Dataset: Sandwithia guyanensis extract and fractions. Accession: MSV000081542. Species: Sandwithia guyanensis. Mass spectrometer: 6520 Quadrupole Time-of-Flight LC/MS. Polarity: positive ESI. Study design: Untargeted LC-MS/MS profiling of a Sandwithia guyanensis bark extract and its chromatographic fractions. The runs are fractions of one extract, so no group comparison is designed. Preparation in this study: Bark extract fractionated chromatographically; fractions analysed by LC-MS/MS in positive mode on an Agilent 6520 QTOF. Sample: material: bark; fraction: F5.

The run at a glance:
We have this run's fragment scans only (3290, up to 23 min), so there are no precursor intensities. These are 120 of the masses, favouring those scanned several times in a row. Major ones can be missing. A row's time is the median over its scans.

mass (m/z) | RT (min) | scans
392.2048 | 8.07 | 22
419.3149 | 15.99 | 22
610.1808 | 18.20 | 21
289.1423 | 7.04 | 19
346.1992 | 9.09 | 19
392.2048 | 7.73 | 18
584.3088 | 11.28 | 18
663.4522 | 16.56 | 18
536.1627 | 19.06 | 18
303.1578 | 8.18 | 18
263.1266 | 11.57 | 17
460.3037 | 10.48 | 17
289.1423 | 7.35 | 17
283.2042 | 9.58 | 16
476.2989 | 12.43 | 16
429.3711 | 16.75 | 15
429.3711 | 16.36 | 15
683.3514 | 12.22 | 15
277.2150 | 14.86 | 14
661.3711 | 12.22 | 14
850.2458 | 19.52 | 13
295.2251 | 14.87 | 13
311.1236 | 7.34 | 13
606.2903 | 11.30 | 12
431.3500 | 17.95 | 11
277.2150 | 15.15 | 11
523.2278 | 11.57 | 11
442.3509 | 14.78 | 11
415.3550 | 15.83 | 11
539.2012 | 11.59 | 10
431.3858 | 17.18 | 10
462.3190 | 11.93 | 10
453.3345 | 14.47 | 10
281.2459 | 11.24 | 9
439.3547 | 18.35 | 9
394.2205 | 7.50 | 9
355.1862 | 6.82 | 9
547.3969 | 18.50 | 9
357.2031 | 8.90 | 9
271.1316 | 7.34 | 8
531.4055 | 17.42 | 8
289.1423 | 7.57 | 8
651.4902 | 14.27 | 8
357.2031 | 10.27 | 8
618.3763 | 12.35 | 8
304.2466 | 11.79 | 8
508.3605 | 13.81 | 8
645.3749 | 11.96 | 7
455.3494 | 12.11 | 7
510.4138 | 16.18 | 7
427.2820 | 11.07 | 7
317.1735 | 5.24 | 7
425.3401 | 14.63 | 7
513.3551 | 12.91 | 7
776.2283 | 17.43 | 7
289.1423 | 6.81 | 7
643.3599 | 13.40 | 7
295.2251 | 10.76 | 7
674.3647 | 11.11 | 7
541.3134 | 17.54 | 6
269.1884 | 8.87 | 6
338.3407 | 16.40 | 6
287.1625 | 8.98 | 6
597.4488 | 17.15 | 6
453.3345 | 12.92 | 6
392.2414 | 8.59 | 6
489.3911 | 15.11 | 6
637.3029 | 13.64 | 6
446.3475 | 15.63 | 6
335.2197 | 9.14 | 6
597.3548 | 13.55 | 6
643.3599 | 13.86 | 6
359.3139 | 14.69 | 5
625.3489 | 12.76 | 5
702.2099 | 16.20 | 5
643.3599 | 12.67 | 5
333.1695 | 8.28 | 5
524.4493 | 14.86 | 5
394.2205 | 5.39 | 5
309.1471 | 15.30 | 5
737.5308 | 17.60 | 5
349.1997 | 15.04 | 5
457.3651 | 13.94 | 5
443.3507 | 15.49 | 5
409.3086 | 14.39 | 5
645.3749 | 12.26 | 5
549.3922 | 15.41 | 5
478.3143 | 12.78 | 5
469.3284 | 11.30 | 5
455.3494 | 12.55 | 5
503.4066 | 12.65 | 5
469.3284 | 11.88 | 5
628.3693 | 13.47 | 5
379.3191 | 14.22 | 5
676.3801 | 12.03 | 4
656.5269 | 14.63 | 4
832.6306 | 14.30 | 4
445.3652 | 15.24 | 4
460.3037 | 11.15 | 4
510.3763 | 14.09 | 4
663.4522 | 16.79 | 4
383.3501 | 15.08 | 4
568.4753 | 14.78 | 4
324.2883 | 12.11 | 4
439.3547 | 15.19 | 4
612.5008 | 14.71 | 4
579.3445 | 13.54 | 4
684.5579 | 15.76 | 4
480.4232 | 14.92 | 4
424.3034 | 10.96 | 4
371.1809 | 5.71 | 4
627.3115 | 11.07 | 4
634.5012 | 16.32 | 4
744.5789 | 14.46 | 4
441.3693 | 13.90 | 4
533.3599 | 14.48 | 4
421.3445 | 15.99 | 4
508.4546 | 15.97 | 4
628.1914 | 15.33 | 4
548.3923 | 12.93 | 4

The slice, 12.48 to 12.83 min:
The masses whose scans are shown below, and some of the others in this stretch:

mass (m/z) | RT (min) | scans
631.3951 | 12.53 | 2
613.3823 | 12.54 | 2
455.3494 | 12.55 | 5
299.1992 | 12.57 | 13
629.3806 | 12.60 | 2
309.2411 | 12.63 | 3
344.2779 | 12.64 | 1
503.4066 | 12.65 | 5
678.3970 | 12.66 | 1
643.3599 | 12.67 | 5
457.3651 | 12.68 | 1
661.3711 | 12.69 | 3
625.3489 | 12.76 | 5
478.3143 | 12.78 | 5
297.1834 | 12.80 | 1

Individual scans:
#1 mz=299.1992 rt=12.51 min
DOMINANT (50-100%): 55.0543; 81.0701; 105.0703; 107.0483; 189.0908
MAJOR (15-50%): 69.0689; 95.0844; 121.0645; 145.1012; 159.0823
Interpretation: Ion formula C20H27O2+; adduct and structure open.
Peak assignments:
  55.0543: C4H7+
  81.0701: C6H9+
  105.0703: C8H9+ loss of C12H18O2
  107.0483: C7H7O+ loss of C13H20O
  121.0645: C8H9O+ loss of C12H18O
  145.1012: C11H13+ loss of C9H14O2
  189.0908: C12H13O2+ loss of C8H14

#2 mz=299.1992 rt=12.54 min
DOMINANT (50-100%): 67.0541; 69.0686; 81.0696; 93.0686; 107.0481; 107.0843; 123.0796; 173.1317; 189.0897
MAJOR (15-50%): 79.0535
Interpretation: Ion formula C20H27O2+; adduct and structure open.

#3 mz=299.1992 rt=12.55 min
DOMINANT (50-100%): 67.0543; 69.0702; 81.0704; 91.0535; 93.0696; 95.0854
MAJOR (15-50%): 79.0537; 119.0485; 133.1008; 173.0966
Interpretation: Ion formula C20H27O2+; adduct and structure open.
Peak assignments:
  67.0543: C5H7+
  69.0702: C5H9+
  79.0537: C6H7+
  81.0704: C6H9+
  91.0535: C7H7+
  93.0696: C7H9+
  95.0854: C7H11+
  119.0485: C8H7O+ loss of C12H20O
  133.1008: C10H13+ loss of C10H14O2
  173.0966: C12H13O+ loss of C8H14O

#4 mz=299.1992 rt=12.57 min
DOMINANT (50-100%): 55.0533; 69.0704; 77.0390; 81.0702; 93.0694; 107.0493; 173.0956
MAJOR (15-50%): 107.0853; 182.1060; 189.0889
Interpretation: Ion formula C20H27O2+; adduct and structure open.
Peak assignments:
  55.0533: C4H7+
  69.0704: C5H9+
  77.0390: C6H5+
  81.0702: C6H9+
  93.0694: C7H9+
  107.0493: C7H7O+ loss of C13H20O
  107.0853: C8H11+ loss of C12H16O2
  173.0956: C12H13O+ loss of C8H14O

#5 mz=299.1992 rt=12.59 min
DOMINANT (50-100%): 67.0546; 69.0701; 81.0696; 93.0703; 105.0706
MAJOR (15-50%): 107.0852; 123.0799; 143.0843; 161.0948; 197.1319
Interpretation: Ion formula C20H27O2+; adduct and structure open.
Possible structures for C20H26O2 [M+H]+ (probability):
  0.09 Norethynodrel, C#CC1(O)CCC2C3CCC4=C(CCC(=O)C4)C3CCC21C
  0.05 norethindrone, C#CC1(O)CCC2C3CC=C4CC(=O)CCC4C3CCC21C
  0.86 none of these
Peak assignments:
  67.0546: C5H7+
  69.0701: C5H9+
  81.0696: C6H9+
  93.0703: C7H9+
  105.0706: C8H9+ loss of C12H18O2
  107.0852: C8H11+ loss of C12H16O2
  123.0799: C8H11O+ loss of C12H16O
  197.1319: C15H17+ loss of C5H10O2

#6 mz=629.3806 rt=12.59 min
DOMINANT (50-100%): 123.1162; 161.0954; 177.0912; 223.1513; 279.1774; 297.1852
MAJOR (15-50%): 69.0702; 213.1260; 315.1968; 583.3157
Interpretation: Tentative composition C40H53O6+. This scan alone may not settle the call.
Peak assignments:
  69.0702: C5H9+
  123.1162: C9H15+
  161.0954: C11H13O+
  177.0912: C11H13O2+
  297.1852: C20H25O2+
  315.1968: C20H27O3+

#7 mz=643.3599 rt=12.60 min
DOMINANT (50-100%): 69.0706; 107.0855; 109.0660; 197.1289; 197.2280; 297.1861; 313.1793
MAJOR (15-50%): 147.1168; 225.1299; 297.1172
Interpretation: Tentative composition C40H51O7+. Another ion of the same compound would help confirm this.

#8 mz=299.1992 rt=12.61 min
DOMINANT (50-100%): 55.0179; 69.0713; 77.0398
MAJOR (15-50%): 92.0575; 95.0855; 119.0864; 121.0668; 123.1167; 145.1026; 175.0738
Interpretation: Ion formula C20H27O2+; adduct and structure open.

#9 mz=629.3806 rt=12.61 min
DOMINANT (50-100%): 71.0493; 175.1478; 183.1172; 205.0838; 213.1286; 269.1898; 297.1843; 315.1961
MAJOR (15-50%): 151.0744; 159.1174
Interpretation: Tentative composition C40H53O6+.
Peak assignments:
  71.0493: C4H7O+
  159.1174: C12H15+
  175.1478: C13H19+
  183.1172: C14H15+
  269.1898: C19H25O+
  297.1843: C20H25O2+
  315.1961: C20H27O3+

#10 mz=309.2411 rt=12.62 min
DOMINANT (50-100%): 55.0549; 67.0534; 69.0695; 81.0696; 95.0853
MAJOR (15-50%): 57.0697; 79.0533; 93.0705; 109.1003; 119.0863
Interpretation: Tentatively the lipid MG 16:2 (C19H34O4, [M+H-H2O]+).
Peak assignments:
  55.0549: C4H7+
  57.0697: C4H9+
  67.0534: C5H7+
  69.0695: C5H9+
  79.0533: C6H7+
  81.0696: C6H9+
  93.0705: C7H9+
  95.0853: C7H11+
  109.1003: C8H13+
  119.0863: C9H11+ loss of C10H22O3

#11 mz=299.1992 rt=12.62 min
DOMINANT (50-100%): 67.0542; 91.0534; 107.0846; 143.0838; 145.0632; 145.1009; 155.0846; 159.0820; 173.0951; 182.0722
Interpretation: Ion formula C20H27O2+; adduct and structure open.

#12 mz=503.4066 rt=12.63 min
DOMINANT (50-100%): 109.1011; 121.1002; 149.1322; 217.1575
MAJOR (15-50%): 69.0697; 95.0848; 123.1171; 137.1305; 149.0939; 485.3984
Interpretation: Ion formula C32H55O4+; adduct and structure open.
Peak assignments:
  69.0697: C5H9+
  95.0848: C7H11+
  109.1011: C8H13+
  123.1171: C9H15+
  149.1322: C11H17+
  485.3984: C32H53O3+ loss of H2O

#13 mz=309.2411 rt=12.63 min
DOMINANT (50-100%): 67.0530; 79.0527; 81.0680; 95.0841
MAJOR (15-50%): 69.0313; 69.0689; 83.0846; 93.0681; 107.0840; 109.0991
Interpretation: Tentative composition C19H33O3+. This spectrum alone may not be enough to confirm it. Some main peaks are unassigned, so the spectrum may be mixed.

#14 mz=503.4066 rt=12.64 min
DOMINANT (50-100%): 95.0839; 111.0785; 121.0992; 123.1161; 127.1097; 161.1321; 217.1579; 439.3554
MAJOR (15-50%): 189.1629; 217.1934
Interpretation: Ion formula C32H55O4+; adduct and structure open. Some main peaks are unassigned, so the spectrum may be mixed.

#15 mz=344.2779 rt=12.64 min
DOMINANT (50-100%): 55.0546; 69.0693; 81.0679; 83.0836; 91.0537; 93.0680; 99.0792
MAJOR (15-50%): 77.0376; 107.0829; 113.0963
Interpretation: Ion formula C19H38NO4+; adduct and structure open. Some main peaks are unassigned, so the spectrum may be mixed.

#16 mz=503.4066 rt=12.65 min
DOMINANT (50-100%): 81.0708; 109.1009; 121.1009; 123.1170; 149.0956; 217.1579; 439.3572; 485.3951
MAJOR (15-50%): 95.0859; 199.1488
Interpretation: Ion formula C32H55O4+; adduct and structure open.
Peak assignments:
  81.0708: C6H9+
  95.0859: C7H11+
  109.1009: C8H13+
  123.1170: C9H15+
  149.0956: C10H13O+
  199.1488: C15H19+
  217.1579: C15H21O+
  439.3572: C30H47O2+

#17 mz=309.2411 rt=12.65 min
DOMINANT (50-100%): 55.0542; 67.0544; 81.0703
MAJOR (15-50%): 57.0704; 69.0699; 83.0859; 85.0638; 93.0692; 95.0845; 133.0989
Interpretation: Tentatively the lipid MG 16:2 (C19H34O4, [M+H-H2O]+).
Peak assignments:
  55.0542: C4H7+
  57.0704: C4H9+
  67.0544: C5H7+
  69.0699: C5H9+
  81.0703: C6H9+
  83.0859: C6H11+
  93.0692: C7H9+

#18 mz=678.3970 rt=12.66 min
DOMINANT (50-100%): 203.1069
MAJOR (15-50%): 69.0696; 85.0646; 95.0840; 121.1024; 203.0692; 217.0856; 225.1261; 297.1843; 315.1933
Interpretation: Tentative composition C40H56NO8+. Another ion of the same compound would help confirm this.
Peak assignments:
  69.0696: C5H9+
  85.0646: C5H9O+
  203.1069: C13H15O2+
  217.0856: C13H13O3+
  297.1843: C20H25O2+

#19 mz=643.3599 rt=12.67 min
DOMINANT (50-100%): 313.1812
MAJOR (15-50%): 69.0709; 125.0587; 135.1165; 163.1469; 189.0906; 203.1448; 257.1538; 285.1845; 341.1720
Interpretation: Tentative composition C40H51O7+. Another ion of the same compound would help confirm this.
Peak assignments:
  69.0709: C5H9+
  135.1165: C10H15+
  189.0906: C12H13O2+
  257.1538: C17H21O2+
  285.1845: C19H25O2+
  313.1812: C20H25O3+

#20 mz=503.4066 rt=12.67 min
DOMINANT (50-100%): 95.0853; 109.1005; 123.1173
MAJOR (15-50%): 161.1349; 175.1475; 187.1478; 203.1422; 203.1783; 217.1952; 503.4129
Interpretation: Ion formula C32H55O4+; adduct and structure open.
Peak assignments:
  95.0853: C7H11+
  109.1005: C8H13+
  123.1173: C9H15+
  175.1475: C13H19+
  187.1478: C14H19+
  203.1422: C14H19O+
  217.1952: C16H25+
  503.4129: precursor

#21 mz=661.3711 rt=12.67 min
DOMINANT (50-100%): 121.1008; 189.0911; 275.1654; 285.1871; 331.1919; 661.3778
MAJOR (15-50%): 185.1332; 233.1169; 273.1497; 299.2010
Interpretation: The ion at 331.1919 would be the monomer if this is a proton-bound dimer.

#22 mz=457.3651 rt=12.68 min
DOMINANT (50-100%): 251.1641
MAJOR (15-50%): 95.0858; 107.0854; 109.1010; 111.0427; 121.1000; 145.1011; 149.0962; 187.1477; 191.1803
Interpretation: C30H49O3+; most likely C30H48O3 as [M+H]+. No structure assigned.
Peak assignments:
  95.0858: C7H11+
  107.0854: C8H11+
  109.1010: C8H13+
  145.1011: C11H13+
  149.0962: C10H13O+
  187.1477: C14H19+
  191.1803: C14H23+
  251.1641: C15H23O3+

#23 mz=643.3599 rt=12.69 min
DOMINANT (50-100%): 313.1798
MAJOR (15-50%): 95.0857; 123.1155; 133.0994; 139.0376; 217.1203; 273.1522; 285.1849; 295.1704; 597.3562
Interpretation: Tentative composition C40H51O7+. Another ion of the same compound would help confirm this.
Peak assignments:
  95.0857: C7H11+
  285.1849: C19H25O2+
  295.1704: C20H23O2+
  313.1798: C20H25O3+
  597.3562: C39H49O5+ loss of CH2O2

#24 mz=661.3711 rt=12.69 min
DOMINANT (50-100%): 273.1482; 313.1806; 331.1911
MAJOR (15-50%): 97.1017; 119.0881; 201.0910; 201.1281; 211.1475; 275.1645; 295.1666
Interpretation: Tentative composition C40H53O8+.
Peak assignments:
  97.1017: C7H13+
  201.0910: C13H13O2+
  201.1281: C14H17O+
  211.1475: C16H19+
  273.1482: C17H21O3+
  275.1645: C17H23O3+
  313.1806: C20H25O3+
  331.1911: C20H27O4+

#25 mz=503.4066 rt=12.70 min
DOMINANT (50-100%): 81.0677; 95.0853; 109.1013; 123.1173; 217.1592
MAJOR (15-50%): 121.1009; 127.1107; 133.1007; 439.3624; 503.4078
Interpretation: Ion formula C32H55O4+; adduct and structure open.
Peak assignments:
  95.0853: C7H11+
  109.1013: C8H13+
  123.1173: C9H15+
  133.1007: C10H13+
  217.1592: C15H21O+
  503.4078: precursor

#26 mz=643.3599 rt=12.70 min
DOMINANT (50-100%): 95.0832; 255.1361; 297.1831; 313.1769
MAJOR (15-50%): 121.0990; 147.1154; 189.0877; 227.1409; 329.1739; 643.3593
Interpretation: Tentative composition C40H51O7+. Another ion of the same compound would help confirm this.

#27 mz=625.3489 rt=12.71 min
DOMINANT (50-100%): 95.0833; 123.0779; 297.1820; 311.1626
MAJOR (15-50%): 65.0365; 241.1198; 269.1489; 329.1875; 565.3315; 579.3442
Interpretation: Losses from the precursor: C2H4O2 to 565.3315.

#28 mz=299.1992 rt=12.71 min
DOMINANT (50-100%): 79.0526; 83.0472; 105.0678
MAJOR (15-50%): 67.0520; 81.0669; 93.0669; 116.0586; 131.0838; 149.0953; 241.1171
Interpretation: Ion formula C20H27O2+; adduct and structure open. Some main peaks are unassigned, so the spectrum may be mixed.

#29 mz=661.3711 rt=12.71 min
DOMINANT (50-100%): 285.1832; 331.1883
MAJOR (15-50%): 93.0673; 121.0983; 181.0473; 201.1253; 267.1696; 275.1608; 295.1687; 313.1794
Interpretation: Tentative composition C40H53O8+. This scan alone may not settle the call. Some main peaks are unassigned, so the spectrum may be mixed.

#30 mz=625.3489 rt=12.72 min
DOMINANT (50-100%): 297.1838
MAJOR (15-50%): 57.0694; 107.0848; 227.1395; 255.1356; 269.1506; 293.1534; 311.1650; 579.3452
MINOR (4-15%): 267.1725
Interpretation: Losses from the precursor: CH2O2 to 579.3452. By mass alone: 107.0848 C8H11+, 57.0694 C4H9+.

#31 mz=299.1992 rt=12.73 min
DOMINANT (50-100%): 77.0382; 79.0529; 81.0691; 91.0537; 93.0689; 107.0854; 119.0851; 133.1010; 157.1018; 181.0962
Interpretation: Ion formula C20H27O2+; adduct and structure open.

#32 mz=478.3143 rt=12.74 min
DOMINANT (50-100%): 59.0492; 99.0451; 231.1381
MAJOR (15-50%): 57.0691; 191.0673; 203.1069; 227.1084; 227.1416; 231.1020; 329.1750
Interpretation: Ion formula C27H44NO6+; adduct and structure open.
Peak assignments:
  57.0691: C4H9+
  59.0492: C3H7O+
  99.0451: C5H7O2+
  203.1069: C13H15O2+
  231.1020: C14H15O3+
  231.1381: C15H19O2+

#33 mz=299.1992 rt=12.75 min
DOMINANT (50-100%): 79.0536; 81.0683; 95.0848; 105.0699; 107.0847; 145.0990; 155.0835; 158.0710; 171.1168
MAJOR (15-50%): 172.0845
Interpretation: Ion formula C20H27O2+; adduct and structure open.

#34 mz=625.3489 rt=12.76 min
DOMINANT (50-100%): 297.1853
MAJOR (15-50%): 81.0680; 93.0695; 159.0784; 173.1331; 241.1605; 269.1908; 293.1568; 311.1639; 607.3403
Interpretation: Losses from the precursor: H2O to 607.3403. By mass alone: 173.1331 C13H17+, 93.0695 C7H9+.

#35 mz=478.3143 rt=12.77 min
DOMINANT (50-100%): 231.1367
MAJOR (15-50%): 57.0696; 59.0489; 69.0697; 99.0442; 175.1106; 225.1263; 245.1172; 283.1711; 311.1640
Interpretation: Tentative composition C27H44NO6+.

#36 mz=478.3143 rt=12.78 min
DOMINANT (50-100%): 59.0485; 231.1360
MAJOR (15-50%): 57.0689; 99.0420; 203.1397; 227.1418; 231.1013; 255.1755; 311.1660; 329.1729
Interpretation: Tentative composition C27H44NO6+. This scan alone may not settle the call.

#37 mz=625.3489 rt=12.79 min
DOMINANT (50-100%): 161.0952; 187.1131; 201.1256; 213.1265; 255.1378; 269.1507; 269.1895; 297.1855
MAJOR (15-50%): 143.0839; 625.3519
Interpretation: Not annotated.

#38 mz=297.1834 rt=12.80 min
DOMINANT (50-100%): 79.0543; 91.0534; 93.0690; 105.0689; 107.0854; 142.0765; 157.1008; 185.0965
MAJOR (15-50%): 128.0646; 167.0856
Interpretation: Ion formula C20H25O2+; adduct and structure open.
Peak assignments:
  79.0543: C6H7+
  91.0534: C7H7+
  93.0690: C7H9+
  105.0689: C8H9+ loss of C12H16O2
  107.0854: C8H11+ loss of C12H14O2
  157.1008: C12H13+ loss of C8H12O2
  167.0856: C13H11+ loss of C7H14O2
  185.0965: C13H13O+ loss of C7H12O

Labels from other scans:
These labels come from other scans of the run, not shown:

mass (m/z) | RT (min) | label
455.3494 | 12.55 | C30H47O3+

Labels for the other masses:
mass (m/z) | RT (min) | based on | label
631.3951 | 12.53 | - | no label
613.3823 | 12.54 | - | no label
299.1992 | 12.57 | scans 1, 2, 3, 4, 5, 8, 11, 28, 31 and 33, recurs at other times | C20H27O2+ (perhaps background, or a peak's tail)
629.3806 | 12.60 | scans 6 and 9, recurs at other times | tentatively C40H53O6+ (perhaps background, or a peak's tail)
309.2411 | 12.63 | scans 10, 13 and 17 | tentatively MG 16:2, C19H34O4 [M+H-H2O]+
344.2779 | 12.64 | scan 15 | probably C19H38NO4+ (the spectrum may be mixed)
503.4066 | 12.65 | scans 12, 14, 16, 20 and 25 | C32H55O4+
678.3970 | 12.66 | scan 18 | tentatively C40H56NO8+
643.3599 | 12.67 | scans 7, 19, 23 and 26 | tentatively C40H51O7+
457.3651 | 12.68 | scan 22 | probably C30H48O3 [M+H]+
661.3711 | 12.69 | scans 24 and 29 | tentatively C40H53O8+
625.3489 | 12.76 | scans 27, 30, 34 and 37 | no label
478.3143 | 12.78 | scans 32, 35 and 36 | C27H44NO6+
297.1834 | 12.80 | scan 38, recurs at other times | C20H25O2+ (perhaps background, or a peak's tail)